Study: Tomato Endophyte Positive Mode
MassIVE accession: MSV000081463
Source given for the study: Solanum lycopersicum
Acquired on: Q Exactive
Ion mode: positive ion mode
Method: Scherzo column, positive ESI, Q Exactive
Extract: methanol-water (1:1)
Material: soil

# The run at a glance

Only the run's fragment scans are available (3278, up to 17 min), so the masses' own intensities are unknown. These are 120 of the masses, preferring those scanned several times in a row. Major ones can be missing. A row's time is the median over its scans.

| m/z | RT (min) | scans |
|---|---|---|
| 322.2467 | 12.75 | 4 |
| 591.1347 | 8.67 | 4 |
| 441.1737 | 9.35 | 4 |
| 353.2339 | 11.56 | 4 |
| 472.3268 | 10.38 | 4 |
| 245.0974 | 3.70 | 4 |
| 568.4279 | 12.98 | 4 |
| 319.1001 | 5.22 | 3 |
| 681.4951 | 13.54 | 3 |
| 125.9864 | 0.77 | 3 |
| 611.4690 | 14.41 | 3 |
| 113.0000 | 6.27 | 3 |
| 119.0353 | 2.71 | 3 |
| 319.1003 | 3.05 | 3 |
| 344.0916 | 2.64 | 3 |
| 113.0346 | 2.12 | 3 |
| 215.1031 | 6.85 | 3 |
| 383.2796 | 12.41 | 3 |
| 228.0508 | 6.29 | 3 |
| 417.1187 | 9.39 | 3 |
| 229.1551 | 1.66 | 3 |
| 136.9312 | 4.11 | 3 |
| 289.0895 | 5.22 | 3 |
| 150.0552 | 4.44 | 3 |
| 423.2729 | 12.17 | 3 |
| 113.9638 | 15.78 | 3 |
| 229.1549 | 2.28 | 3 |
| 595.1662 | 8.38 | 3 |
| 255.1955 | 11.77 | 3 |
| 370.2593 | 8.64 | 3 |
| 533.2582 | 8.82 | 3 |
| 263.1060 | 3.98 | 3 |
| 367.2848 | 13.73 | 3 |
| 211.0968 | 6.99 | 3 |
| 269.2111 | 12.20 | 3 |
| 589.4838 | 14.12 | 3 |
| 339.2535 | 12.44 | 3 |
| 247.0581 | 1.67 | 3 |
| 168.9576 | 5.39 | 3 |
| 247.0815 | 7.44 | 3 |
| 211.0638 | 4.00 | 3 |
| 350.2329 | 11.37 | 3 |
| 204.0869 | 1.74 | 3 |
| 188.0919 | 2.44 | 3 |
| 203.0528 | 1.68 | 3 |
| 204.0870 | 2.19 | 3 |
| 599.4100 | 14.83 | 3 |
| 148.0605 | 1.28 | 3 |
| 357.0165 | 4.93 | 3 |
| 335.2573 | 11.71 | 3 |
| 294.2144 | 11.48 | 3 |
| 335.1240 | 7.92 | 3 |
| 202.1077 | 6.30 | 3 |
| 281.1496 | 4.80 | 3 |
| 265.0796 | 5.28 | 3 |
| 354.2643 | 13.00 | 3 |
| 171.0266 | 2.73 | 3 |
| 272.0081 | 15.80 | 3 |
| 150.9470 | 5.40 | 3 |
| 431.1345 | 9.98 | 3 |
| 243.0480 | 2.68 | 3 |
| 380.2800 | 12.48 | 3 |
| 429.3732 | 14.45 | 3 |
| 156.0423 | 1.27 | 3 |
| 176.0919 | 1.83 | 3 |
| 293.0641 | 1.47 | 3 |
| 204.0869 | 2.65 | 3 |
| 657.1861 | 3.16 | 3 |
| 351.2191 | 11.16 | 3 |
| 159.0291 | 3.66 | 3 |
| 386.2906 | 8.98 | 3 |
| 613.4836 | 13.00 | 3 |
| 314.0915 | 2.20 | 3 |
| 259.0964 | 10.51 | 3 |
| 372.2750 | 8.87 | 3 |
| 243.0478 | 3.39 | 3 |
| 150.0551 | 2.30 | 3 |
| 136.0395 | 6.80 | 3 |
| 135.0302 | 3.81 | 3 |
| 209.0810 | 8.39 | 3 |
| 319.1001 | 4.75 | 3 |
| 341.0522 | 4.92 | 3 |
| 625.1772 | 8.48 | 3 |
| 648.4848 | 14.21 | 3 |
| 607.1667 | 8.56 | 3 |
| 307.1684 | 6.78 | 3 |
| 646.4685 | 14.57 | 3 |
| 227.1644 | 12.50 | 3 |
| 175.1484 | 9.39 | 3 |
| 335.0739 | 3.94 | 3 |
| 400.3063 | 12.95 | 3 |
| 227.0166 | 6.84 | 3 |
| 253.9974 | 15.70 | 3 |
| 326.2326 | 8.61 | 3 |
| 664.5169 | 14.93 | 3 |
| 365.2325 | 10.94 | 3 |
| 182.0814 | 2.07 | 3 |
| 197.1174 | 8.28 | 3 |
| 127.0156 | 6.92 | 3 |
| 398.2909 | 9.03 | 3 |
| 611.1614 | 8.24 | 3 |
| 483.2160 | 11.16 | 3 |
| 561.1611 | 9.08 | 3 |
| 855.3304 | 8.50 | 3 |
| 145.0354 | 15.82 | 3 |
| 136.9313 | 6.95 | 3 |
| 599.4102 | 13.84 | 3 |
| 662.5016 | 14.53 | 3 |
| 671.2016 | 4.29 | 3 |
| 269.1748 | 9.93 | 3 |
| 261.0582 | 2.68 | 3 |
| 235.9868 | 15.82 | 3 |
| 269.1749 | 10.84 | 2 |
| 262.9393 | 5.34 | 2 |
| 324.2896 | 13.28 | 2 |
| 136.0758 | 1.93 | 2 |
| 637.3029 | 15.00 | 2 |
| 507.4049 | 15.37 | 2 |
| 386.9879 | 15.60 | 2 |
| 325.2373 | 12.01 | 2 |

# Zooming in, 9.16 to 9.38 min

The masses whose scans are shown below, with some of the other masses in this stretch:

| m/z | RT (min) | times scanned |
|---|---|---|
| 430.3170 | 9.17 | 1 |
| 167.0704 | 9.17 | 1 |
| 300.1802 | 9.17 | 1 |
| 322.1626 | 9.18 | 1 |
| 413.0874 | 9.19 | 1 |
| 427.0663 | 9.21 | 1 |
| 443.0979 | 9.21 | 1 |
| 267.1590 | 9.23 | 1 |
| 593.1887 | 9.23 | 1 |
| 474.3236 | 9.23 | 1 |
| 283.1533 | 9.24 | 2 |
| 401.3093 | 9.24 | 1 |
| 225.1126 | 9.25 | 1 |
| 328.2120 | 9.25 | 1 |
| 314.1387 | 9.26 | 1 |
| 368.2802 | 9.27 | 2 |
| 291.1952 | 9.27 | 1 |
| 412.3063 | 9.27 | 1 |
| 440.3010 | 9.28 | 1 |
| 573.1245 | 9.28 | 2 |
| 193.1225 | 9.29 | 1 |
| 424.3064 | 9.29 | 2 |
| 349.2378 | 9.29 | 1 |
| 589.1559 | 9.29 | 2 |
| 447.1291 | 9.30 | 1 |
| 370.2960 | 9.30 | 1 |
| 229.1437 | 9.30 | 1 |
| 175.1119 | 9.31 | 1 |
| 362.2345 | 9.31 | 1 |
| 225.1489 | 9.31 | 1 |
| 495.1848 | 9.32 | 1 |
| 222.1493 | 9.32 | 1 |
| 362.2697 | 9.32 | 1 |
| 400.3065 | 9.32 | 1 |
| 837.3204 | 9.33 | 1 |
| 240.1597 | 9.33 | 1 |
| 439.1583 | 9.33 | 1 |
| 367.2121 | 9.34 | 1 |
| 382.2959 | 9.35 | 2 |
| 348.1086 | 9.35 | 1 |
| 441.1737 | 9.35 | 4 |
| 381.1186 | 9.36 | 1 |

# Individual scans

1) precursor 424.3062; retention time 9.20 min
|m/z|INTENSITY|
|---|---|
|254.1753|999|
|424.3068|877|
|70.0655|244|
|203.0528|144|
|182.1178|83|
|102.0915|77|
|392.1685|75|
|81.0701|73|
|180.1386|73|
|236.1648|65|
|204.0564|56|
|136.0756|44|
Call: Ion formula probably C24H42NO5+.
Peak formulas, by exact mass:
- m/z 70.0655 C4H8N+
- m/z 81.0701 C6H9+
- m/z 102.0915 C5H12NO+
- m/z 136.0756 C8H10NO+
- m/z 180.1386 C11H18NO+
- m/z 182.1178 C10H16NO2+
- m/z 236.1648 C14H22NO2+
- m/z 254.1753 C14H24NO3+
- m/z 424.3068 C24H42NO5+ (precursor)

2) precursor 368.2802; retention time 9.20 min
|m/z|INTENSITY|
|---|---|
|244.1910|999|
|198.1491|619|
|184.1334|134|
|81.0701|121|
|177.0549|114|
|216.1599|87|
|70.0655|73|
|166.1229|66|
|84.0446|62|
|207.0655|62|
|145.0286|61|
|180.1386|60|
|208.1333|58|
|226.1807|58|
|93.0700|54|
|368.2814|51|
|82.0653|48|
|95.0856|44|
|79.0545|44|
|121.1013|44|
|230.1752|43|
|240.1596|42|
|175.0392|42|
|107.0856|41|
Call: Ion formula probably C21H38NO4+.
Peak formulas, by exact mass:
- m/z 70.0655 C4H8N+
- m/z 79.0545 C6H7+
- m/z 81.0701 C6H9+
- m/z 82.0653 C5H8N+
- m/z 84.0446 C4H6NO+
- m/z 93.0700 C7H9+
- m/z 95.0856 C7H11+
- m/z 107.0856 C8H11+
- m/z 121.1013 C9H13+
- m/z 145.0286 C9H5O2+
- m/z 166.1229 C10H16NO+
- m/z 177.0549 C10H9O3+
- m/z 180.1386 C11H18NO+
- m/z 184.1334 C10H18NO2+
- m/z 198.1491 C11H20NO2+
- m/z 208.1333 C12H18NO2+
- m/z 216.1599 C11H22NO3+
- m/z 226.1807 C13H24NO2+
- m/z 230.1752 C12H24NO3+
- m/z 240.1596 C13H22NO3+
- m/z 244.1910 C13H26NO3+
- m/z 368.2814 C21H38NO4+ (precursor)

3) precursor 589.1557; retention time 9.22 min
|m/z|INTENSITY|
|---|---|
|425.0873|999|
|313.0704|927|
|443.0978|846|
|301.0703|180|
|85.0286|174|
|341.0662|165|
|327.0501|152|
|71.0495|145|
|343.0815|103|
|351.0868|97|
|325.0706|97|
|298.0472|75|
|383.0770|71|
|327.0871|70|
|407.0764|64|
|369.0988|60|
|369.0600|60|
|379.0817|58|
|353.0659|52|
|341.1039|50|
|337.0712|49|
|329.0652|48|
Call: Ion C28H29O14+, likely [M+H]+ of C28H28O14; structure open. Likely class: Flavonoids.
Peak formulas, by exact mass:
- m/z 71.0495 C4H7O+
- m/z 85.0286 C4H5O2+
- m/z 301.0703 C16H13O6+
- m/z 313.0704 C17H13O6+
- m/z 325.0706 C18H13O6+
- m/z 327.0501 C17H11O7+
- m/z 327.0871 C18H15O6+
- m/z 329.0652 C17H13O7+
- m/z 337.0712 C19H13O6+
- m/z 341.0662 C18H13O7+
- m/z 341.1039 C19H17O6+
- m/z 343.0815 C18H15O7+
- m/z 351.0868 C20H15O6+
- m/z 353.0659 C19H13O7+
- m/z 369.0600 C19H13O8+
- m/z 369.0988 C20H17O7+
- m/z 379.0817 C21H15O7+
- m/z 383.0770 C20H15O8+
- m/z 407.0764 C22H15O8+
- m/z 425.0873 C22H17O9+
- m/z 443.0978 C22H19O10+

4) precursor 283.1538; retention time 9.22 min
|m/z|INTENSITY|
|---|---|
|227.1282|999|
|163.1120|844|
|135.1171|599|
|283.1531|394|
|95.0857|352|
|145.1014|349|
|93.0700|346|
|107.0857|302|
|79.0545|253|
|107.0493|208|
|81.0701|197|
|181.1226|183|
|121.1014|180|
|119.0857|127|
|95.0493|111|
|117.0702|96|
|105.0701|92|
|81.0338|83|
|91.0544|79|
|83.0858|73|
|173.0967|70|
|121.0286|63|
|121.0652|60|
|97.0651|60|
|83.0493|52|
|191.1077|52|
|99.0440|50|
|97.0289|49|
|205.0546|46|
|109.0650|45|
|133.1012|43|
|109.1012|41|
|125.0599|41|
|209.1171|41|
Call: Composition C15H23O5+; not identified further.
Peak formulas, by exact mass:
- m/z 79.0545 C6H7+
- m/z 81.0338 C5H5O+
- m/z 81.0701 C6H9+
- m/z 83.0493 C5H7O+
- m/z 83.0858 C6H11+
- m/z 91.0544 C7H7+
- m/z 93.0700 C7H9+
- m/z 95.0493 C6H7O+
- m/z 95.0857 C7H11+
- m/z 97.0289 C5H5O2+
- m/z 97.0651 C6H9O+
- m/z 99.0440 C5H7O2+
- m/z 105.0701 C8H9+
- m/z 107.0493 C7H7O+
- m/z 107.0857 C8H11+
- m/z 109.0650 C7H9O+
- m/z 109.1012 C8H13+
- m/z 117.0702 C9H9+
- m/z 119.0857 C9H11+
- m/z 121.0286 C7H5O2+
- m/z 121.0652 C8H9O+
- m/z 121.1014 C9H13+
- m/z 125.0599 C7H9O2+
- m/z 133.1012 C10H13+
- m/z 135.1171 C10H15+
- m/z 145.1014 C11H13+
- m/z 163.1120 C11H15O+
- m/z 173.0967 C12H13O+
- m/z 181.1226 C11H17O2+
- m/z 191.1077 C12H15O2+ loss of C3H8O3
- m/z 209.1171 C12H17O3+ loss of C3H6O2
- m/z 227.1282 C12H19O4+ loss of C3H4O
- m/z 283.1531 C15H23O5+ (precursor)

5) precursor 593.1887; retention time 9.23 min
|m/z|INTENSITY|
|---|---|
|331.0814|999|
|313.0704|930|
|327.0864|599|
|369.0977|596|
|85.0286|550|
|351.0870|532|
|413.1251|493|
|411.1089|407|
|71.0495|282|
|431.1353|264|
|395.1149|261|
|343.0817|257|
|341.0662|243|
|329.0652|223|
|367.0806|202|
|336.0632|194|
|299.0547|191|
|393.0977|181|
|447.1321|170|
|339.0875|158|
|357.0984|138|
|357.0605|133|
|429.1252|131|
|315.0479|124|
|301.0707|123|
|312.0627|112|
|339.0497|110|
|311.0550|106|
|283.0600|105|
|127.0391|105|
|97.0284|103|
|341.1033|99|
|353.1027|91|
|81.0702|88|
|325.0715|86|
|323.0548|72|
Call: Ion formula probably C28H33O14+. Likely class: Flavonoids.
Peak formulas, by exact mass:
- m/z 71.0495 C4H7O+
- m/z 81.0702 C6H9+
- m/z 85.0286 C4H5O2+
- m/z 97.0284 C5H5O2+
- m/z 127.0391 C6H7O3+
- m/z 283.0600 C16H11O5+
- m/z 299.0547 C16H11O6+
- m/z 301.0707 C16H13O6+
- m/z 311.0550 C17H11O6+
- m/z 312.0627 C17H12O6+•
- m/z 313.0704 C17H13O6+
- m/z 323.0548 C18H11O6+
- m/z 325.0715 C18H13O6+
- m/z 327.0864 C18H15O6+
- m/z 329.0652 C17H13O7+
- m/z 331.0814 C17H15O7+
- m/z 336.0632 C19H12O6+•
- m/z 339.0497 C18H11O7+
- m/z 339.0875 C19H15O6+
- m/z 341.0662 C18H13O7+
- m/z 341.1033 C19H17O6+
- m/z 343.0817 C18H15O7+
- m/z 351.0870 C20H15O6+
- m/z 353.1027 C20H17O6+
- m/z 357.0605 C18H13O8+
- m/z 357.0984 C19H17O7+
- m/z 367.0806 C20H15O7+
- m/z 369.0977 C20H17O7+
- m/z 395.1149 C22H19O7+
- m/z 411.1089 C22H19O8+
- m/z 413.1251 C22H21O8+
- m/z 429.1252 C15H25O14+
- m/z 431.1353 C22H23O9+

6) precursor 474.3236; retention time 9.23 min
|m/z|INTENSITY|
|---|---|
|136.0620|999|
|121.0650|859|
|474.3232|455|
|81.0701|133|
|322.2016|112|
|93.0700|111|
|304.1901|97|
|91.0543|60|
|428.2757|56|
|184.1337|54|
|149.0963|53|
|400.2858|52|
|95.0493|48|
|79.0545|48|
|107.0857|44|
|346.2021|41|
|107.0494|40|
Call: Fragments with one fitting formula: 149.0963 C10H13O+, 136.0620 C5H6N5+, 121.0650 C8H9O+, 93.0700 C7H9+, 91.0543 C7H7+, 81.0701 C6H9+. No formula scored well. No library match.

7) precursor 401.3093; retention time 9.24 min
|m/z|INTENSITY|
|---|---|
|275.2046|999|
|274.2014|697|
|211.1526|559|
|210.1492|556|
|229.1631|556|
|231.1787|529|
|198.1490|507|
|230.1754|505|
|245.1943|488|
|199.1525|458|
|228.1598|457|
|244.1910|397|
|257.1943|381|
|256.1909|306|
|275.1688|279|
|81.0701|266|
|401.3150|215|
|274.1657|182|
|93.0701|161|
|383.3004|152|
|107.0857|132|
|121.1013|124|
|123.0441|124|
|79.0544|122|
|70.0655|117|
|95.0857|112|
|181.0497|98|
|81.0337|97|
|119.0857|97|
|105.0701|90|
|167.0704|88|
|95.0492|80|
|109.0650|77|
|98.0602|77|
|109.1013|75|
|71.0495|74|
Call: Ion formula probably C22H42NO5+. The selected precursor is its M+1 isotope peak.

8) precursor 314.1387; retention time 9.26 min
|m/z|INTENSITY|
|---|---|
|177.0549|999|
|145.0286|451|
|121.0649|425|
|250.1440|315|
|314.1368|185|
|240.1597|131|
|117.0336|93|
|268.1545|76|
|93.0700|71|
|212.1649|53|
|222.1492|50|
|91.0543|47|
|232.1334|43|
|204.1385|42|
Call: [M+H]+ of C18H19NO4. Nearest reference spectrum feruloyltyramine, COc1cc(C=CC(=O)NCCc2ccc(O)cc2)ccc1O; the fit is partial, so an isomer is as likely. Belongs to Benzenoids / Phenols.
Peak formulas, by exact mass:
- m/z 91.0543 C7H7+
- m/z 93.0700 C7H9+
- m/z 117.0336 C8H5O+
- m/z 121.0649 C8H9O+
- m/z 145.0286 C9H5O2+
- m/z 177.0549 C10H9O3+
- m/z 314.1368 C18H20NO4+ (precursor)

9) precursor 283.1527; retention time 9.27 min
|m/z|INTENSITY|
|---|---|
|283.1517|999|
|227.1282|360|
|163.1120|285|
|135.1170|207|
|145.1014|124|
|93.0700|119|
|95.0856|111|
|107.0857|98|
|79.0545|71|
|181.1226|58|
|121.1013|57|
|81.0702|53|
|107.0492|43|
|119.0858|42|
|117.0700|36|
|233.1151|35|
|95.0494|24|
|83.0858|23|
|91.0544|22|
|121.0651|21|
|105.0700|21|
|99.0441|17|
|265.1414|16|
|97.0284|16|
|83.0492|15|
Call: Fragments with one fitting formula: 163.1120 C11H15O+, 145.1014 C11H13+, 135.1170 C10H15+, 121.1013 C9H13+, 121.0651 C8H9O+, 119.0858 C9H11+, 117.0700 C9H9+, 107.0857 C8H11+, 107.0492 C7H7O+, 105.0700 C8H9+, 95.0856 C7H11+, 95.0494 C6H7O+, 93.0700 C7H9+, 91.0544 C7H7+, 83.0858 C6H11+, 81.0702 C6H9+, 79.0545 C6H7+. Ranked ion formulas (unconfirmed): C13H24NaO5+, score 0.09. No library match.

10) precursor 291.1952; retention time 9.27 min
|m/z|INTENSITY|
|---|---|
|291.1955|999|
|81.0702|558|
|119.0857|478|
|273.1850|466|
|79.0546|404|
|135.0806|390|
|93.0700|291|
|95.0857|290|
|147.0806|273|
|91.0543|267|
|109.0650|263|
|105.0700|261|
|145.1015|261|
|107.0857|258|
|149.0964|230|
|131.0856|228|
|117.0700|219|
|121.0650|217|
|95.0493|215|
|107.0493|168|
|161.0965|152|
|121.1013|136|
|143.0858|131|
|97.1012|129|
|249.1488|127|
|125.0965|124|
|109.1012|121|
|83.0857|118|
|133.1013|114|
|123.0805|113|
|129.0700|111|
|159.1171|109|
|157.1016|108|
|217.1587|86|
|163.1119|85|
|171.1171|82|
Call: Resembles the [M+H]+ spectrum of 8-[3-oxo-2-[(E)-pent-2-enyl]cyclopenten-1-yl]octanoic acid (CCC=CCC1=C(CCCCCCCC(=O)O)CCC1=O, m/z 293.2111); the precursor differs by -H2. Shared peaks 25, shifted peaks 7. Formula C18H26O3, [M+H]+. Suggests two fewer hydrogens (one more ring or double bond). Treat the relationship as a lead only.
Peak formulas, by exact mass:
- m/z 79.0546 C6H7+
- m/z 81.0702 C6H9+
- m/z 91.0543 C7H7+
- m/z 93.0700 C7H9+
- m/z 95.0493 C6H7O+
- m/z 95.0857 C7H11+
- m/z 105.0700 C8H9+
- m/z 107.0493 C7H7O+
- m/z 107.0857 C8H11+
- m/z 109.0650 C7H9O+
- m/z 109.1012 C8H13+
- m/z 117.0700 C9H9+
- m/z 119.0857 C9H11+
- m/z 121.0650 C8H9O+
- m/z 121.1013 C9H13+
- m/z 123.0805 C8H11O+
- m/z 129.0700 C10H9+
- m/z 131.0856 C10H11+
- m/z 133.1013 C10H13+
- m/z 135.0806 C9H11O+
- m/z 143.0858 C11H11+
- m/z 145.1015 C11H13+
- m/z 147.0806 C10H11O+
- m/z 149.0964 C10H13O+
- m/z 157.1016 C12H13+
- m/z 159.1171 C12H15+
- m/z 161.0965 C11H13O+
- m/z 163.1119 C11H15O+
- m/z 171.1171 C13H15+
- m/z 273.1850 C18H25O2+ loss of H2O
- m/z 291.1955 C18H27O3+ (precursor)

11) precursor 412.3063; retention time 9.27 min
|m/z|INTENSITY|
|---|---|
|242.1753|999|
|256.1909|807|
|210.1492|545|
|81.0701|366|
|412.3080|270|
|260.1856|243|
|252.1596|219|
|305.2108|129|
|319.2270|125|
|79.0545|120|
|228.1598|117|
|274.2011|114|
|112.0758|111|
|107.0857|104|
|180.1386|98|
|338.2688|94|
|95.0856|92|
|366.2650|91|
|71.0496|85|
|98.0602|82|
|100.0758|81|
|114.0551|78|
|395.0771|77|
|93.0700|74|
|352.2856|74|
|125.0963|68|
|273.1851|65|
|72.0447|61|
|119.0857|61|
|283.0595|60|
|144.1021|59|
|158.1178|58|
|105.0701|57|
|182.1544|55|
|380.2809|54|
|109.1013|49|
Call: Ion formula probably C23H42NO5+.
Peak formulas, by exact mass:
- m/z 71.0496 C4H7O+
- m/z 72.0447 C3H6NO+
- m/z 79.0545 C6H7+
- m/z 81.0701 C6H9+
- m/z 93.0700 C7H9+
- m/z 95.0856 C7H11+
- m/z 98.0602 C5H8NO+
- m/z 100.0758 C5H10NO+
- m/z 105.0701 C8H9+
- m/z 107.0857 C8H11+
- m/z 109.1013 C8H13+
- m/z 112.0758 C6H10NO+
- m/z 114.0551 C5H8NO2+
- m/z 119.0857 C9H11+
- m/z 125.0963 C8H13O+
- m/z 144.1021 C7H14NO2+
- m/z 158.1178 C8H16NO2+
- m/z 180.1386 C11H18NO+
- m/z 182.1544 C11H20NO+
- m/z 210.1492 C12H20NO2+
- m/z 228.1598 C12H22NO3+
- m/z 242.1753 C13H24NO3+
- m/z 252.1596 C14H22NO3+
- m/z 256.1909 C14H26NO3+
- m/z 260.1856 C13H26NO4+
- m/z 274.2011 C14H28NO4+
- m/z 319.2270 C20H31O3+
- m/z 338.2688 C20H36NO3+ loss of C3H6O2
- m/z 352.2856 C21H38NO3+ loss of C2H4O2
- m/z 366.2650 C21H36NO4+ loss of C2H6O
- m/z 380.2809 C22H38NO4+ loss of CH4O
- m/z 412.3080 C23H42NO5+ (precursor)

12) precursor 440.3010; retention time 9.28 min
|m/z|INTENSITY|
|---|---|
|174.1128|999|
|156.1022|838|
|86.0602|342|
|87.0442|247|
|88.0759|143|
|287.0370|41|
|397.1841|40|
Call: Ion formula probably C24H42NO6+.
Peak formulas, by exact mass:
- m/z 86.0602 C4H8NO+
- m/z 87.0442 C4H7O2+
- m/z 88.0759 C4H10NO+
- m/z 156.1022 C8H14NO2+
- m/z 174.1128 C8H16NO3+

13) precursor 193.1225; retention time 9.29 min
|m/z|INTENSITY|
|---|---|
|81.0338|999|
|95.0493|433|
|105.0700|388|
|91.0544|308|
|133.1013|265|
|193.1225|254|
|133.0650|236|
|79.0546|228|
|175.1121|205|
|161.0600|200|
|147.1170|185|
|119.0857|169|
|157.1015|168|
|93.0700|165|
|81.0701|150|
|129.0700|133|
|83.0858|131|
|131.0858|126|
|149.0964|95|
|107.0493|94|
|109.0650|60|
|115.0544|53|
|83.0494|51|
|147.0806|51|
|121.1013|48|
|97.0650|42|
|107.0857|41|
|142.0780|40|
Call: Composition C12H17O2+; not identified further. May be an in-source fragment.
Peak formulas, by exact mass:
- m/z 79.0546 C6H7+
- m/z 81.0338 C5H5O+
- m/z 81.0701 C6H9+
- m/z 83.0494 C5H7O+
- m/z 83.0858 C6H11+
- m/z 91.0544 C7H7+
- m/z 93.0700 C7H9+
- m/z 95.0493 C6H7O+ loss of C6H10O
- m/z 97.0650 C6H9O+ loss of C6H8O
- m/z 105.0700 C8H9+ loss of C4H8O2
- m/z 107.0493 C7H7O+ loss of C5H10O
- m/z 107.0857 C8H11+ loss of C4H6O2
- m/z 109.0650 C7H9O+ loss of C5H8O
- m/z 115.0544 C9H7+
- m/z 119.0857 C9H11+ loss of C3H6O2
- m/z 121.1013 C9H13+ loss of C3H4O2
- m/z 129.0700 C10H9+
- m/z 131.0858 C10H11+ loss of C2H6O2
- m/z 133.0650 C9H9O+ loss of C3H8O
- m/z 133.1013 C10H13+ loss of C2H4O2
- m/z 147.0806 C10H11O+ loss of C2H6O
- m/z 147.1170 C11H15+ loss of CH2O2
- m/z 149.0964 C10H13O+ loss of C2H4O
- m/z 157.1015 C12H13+ loss of 2 H2O
- m/z 175.1121 C12H15O+ loss of H2O
- m/z 193.1225 C12H17O2+ (precursor)

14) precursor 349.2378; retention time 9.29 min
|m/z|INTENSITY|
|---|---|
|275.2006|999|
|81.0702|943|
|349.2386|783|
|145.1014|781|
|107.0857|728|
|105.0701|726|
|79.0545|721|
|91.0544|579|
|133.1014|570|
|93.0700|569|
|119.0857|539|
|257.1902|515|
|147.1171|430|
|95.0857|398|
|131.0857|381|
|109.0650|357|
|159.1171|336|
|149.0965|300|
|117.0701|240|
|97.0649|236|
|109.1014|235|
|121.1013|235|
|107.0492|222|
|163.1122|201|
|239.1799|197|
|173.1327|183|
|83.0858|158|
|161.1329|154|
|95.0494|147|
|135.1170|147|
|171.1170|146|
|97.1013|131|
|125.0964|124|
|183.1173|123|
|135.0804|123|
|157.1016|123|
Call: Composition C21H33O4+; not identified further.
Peak formulas, by exact mass:
- m/z 79.0545 C6H7+
- m/z 81.0702 C6H9+
- m/z 83.0858 C6H11+
- m/z 91.0544 C7H7+
- m/z 93.0700 C7H9+
- m/z 95.0494 C6H7O+
- m/z 95.0857 C7H11+
- m/z 97.0649 C6H9O+
- m/z 97.1013 C7H13+
- m/z 105.0701 C8H9+
- m/z 107.0492 C7H7O+
- m/z 107.0857 C8H11+
- m/z 109.0650 C7H9O+
- m/z 109.1014 C8H13+
- m/z 117.0701 C9H9+
- m/z 119.0857 C9H11+
- m/z 121.1013 C9H13+
- m/z 125.0964 C8H13O+
- m/z 131.0857 C10H11+
- m/z 133.1014 C10H13+
- m/z 135.0804 C9H11O+
- m/z 135.1170 C10H15+
- m/z 145.1014 C11H13+
- m/z 147.1171 C11H15+
- m/z 149.0965 C10H13O+
- m/z 157.1016 C12H13+
- m/z 159.1171 C12H15+
- m/z 161.1329 C12H17+
- m/z 163.1122 C11H15O+
- m/z 171.1170 C13H15+
- m/z 173.1327 C13H17+
- m/z 183.1173 C14H15+
- m/z 239.1799 C18H23+
- m/z 257.1902 C18H25O+ loss of C3H8O3
- m/z 275.2006 C18H27O2+ loss of C3H6O2
- m/z 349.2386 C21H33O4+ (precursor)

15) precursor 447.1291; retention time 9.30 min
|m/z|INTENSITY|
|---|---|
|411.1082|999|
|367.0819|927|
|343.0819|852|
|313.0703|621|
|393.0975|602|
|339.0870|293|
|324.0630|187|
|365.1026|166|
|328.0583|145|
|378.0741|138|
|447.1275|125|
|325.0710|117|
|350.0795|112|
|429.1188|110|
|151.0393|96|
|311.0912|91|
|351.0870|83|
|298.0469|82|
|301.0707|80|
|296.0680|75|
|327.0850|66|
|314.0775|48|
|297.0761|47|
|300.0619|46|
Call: Composition C22H23O10+; not identified further. Likely class: Flavonoids.
Peak formulas, by exact mass:
- m/z 151.0393 C8H7O3+
- m/z 297.0761 C17H13O5+
- m/z 301.0707 C16H13O6+
- m/z 311.0912 C18H15O5+
- m/z 313.0703 C17H13O6+
- m/z 324.0630 C18H12O6+•
- m/z 325.0710 C18H13O6+
- m/z 328.0583 C17H12O7+•
- m/z 339.0870 C19H15O6+
- m/z 343.0819 C18H15O7+
- m/z 350.0795 C20H14O6+•
- m/z 351.0870 C20H15O6+
- m/z 365.1026 C21H17O6+
- m/z 367.0819 C20H15O7+
- m/z 378.0741 C21H14O7+•
- m/z 393.0975 C22H17O7+ loss of 3 H2O
- m/z 411.1082 C22H19O8+ loss of 2 H2O
- m/z 429.1188 C22H21O9+ loss of H2O
- m/z 447.1275 C22H23O10+ (precursor)

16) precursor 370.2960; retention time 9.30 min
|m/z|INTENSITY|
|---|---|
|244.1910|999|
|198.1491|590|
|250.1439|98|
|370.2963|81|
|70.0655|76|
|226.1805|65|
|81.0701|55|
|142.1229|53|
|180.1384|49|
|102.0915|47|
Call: Composition C21H40NO4+; not identified further.
Peak formulas, by exact mass:
- m/z 70.0655 C4H8N+
- m/z 81.0701 C6H9+
- m/z 102.0915 C5H12NO+
- m/z 142.1229 C8H16NO+
- m/z 180.1384 C11H18NO+
- m/z 198.1491 C11H20NO2+
- m/z 226.1805 C13H24NO2+
- m/z 244.1910 C13H26NO3+
- m/z 370.2963 C21H40NO4+ (precursor)

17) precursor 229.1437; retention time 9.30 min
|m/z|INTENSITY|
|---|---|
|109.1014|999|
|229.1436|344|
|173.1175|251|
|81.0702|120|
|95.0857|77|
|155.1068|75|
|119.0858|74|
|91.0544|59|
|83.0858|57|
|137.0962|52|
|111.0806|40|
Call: Ion C12H21O4+, likely [M+H]+ of C12H20O4; structure open.
Peak formulas, by exact mass:
- m/z 81.0702 C6H9+
- m/z 83.0858 C6H11+
- m/z 91.0544 C7H7+
- m/z 95.0857 C7H11+
- m/z 109.1014 C8H13+
- m/z 111.0806 C7H11O+
- m/z 119.0858 C9H11+
- m/z 137.0962 C9H13O+ loss of C3H8O3
- m/z 155.1068 C9H15O2+ loss of C3H6O2
- m/z 173.1175 C9H17O3+ loss of C3H4O
- m/z 229.1436 C12H21O4+ (precursor)

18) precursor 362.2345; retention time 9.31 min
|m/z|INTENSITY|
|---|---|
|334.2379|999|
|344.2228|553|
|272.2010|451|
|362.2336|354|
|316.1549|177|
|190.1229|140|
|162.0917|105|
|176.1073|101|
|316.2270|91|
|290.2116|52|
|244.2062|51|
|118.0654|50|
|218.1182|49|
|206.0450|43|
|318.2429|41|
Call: Ion formula probably C21H32NO4+.
Peak formulas, by exact mass:
- m/z 118.0654 C8H8N+
- m/z 162.0917 C10H12NO+
- m/z 176.1073 C11H14NO+
- m/z 190.1229 C12H16NO+
- m/z 206.0450 C10H8NO4+
- m/z 218.1182 C13H16NO2+
- m/z 244.2062 C17H26N+
- m/z 272.2010 C18H26NO+ loss of C3H6O3
- m/z 290.2116 C18H28NO2+ loss of C3H4O2
- m/z 316.2270 C20H30NO2+ loss of CH2O2
- m/z 318.2429 C20H32NO2+ loss of CO2
- m/z 334.2379 C20H32NO3+ loss of CO
- m/z 344.2228 C21H30NO3+ loss of H2O
- m/z 362.2336 C21H32NO4+ (precursor)

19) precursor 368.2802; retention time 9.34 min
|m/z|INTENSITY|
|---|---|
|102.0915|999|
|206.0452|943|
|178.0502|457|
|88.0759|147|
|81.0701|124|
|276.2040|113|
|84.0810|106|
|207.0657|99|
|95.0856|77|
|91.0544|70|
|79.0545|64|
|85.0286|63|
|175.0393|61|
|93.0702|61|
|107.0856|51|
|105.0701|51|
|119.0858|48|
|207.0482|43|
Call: Ion formula probably C21H38NO4+.

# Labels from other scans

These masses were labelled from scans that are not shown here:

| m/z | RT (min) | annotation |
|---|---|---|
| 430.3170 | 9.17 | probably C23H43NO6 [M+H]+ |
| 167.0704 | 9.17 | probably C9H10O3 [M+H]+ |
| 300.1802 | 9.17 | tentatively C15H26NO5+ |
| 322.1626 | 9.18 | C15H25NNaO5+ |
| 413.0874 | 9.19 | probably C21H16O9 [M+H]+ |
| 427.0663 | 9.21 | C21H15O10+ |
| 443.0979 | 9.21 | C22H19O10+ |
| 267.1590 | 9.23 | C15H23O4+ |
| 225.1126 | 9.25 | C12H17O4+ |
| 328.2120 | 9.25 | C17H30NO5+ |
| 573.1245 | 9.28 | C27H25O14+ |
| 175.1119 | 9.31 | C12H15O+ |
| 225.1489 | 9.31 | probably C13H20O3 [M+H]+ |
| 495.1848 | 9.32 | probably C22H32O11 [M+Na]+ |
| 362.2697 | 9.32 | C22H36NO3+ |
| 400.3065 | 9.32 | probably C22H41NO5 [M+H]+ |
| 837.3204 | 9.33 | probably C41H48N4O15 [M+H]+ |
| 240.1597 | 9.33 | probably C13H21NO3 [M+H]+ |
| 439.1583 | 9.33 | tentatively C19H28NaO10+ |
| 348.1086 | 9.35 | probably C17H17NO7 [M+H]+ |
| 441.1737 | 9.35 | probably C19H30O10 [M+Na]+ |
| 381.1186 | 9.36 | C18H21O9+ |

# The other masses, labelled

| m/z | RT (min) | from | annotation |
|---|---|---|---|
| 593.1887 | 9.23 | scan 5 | tentatively C28H33O14+ |
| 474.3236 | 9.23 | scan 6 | unknown |
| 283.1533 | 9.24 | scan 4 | C15H23O5+ |
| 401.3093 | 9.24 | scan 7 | perhaps an isotope peak of C22H42NO5+ |
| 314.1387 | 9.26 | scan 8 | tentatively feruloyltyramine or an isomer, C18H19NO4 [M+H]+ |
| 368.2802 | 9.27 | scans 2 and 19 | tentatively C21H38NO4+ |
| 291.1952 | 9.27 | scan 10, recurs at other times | probably C18H26O3 [M+H]+ (perhaps background, or a peak's tail) |
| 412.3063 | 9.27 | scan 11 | tentatively C23H42NO5+ |
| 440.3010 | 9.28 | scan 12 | tentatively C24H42NO6+ |
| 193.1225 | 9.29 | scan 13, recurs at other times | C12H17O2+ (perhaps background, or a peak's tail) |
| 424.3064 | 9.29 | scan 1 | tentatively C24H42NO5+ |
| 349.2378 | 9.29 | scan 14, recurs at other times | C21H33O4+ (perhaps background, or a peak's tail) |
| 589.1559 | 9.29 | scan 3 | probably C28H28O14 [M+H]+ |
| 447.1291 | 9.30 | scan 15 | C22H23O10+ |
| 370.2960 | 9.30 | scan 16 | C21H40NO4+ |
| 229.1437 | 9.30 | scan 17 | probably C12H20O4 [M+H]+ |
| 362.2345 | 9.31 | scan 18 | tentatively C21H32NO4+ |
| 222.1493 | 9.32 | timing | probably [M+H-H2O]+ of the molecule that gives 240.1597 (C13H21NO3) |
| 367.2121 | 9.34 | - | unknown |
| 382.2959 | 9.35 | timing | probably [M+H-H2O]+ of the molecule that gives 400.3065 (C22H41NO5) |

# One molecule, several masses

- At 9.32 min, 2 masses probably come from one molecule, C22H41NO5: 400.3065 [M+H]+ and 382.2959 [M+H-H2O]+.
- At 9.33 min, 2 masses probably come from one molecule, C13H21NO3: 240.1597 [M+H]+ and 222.1493 [M+H-H2O]+.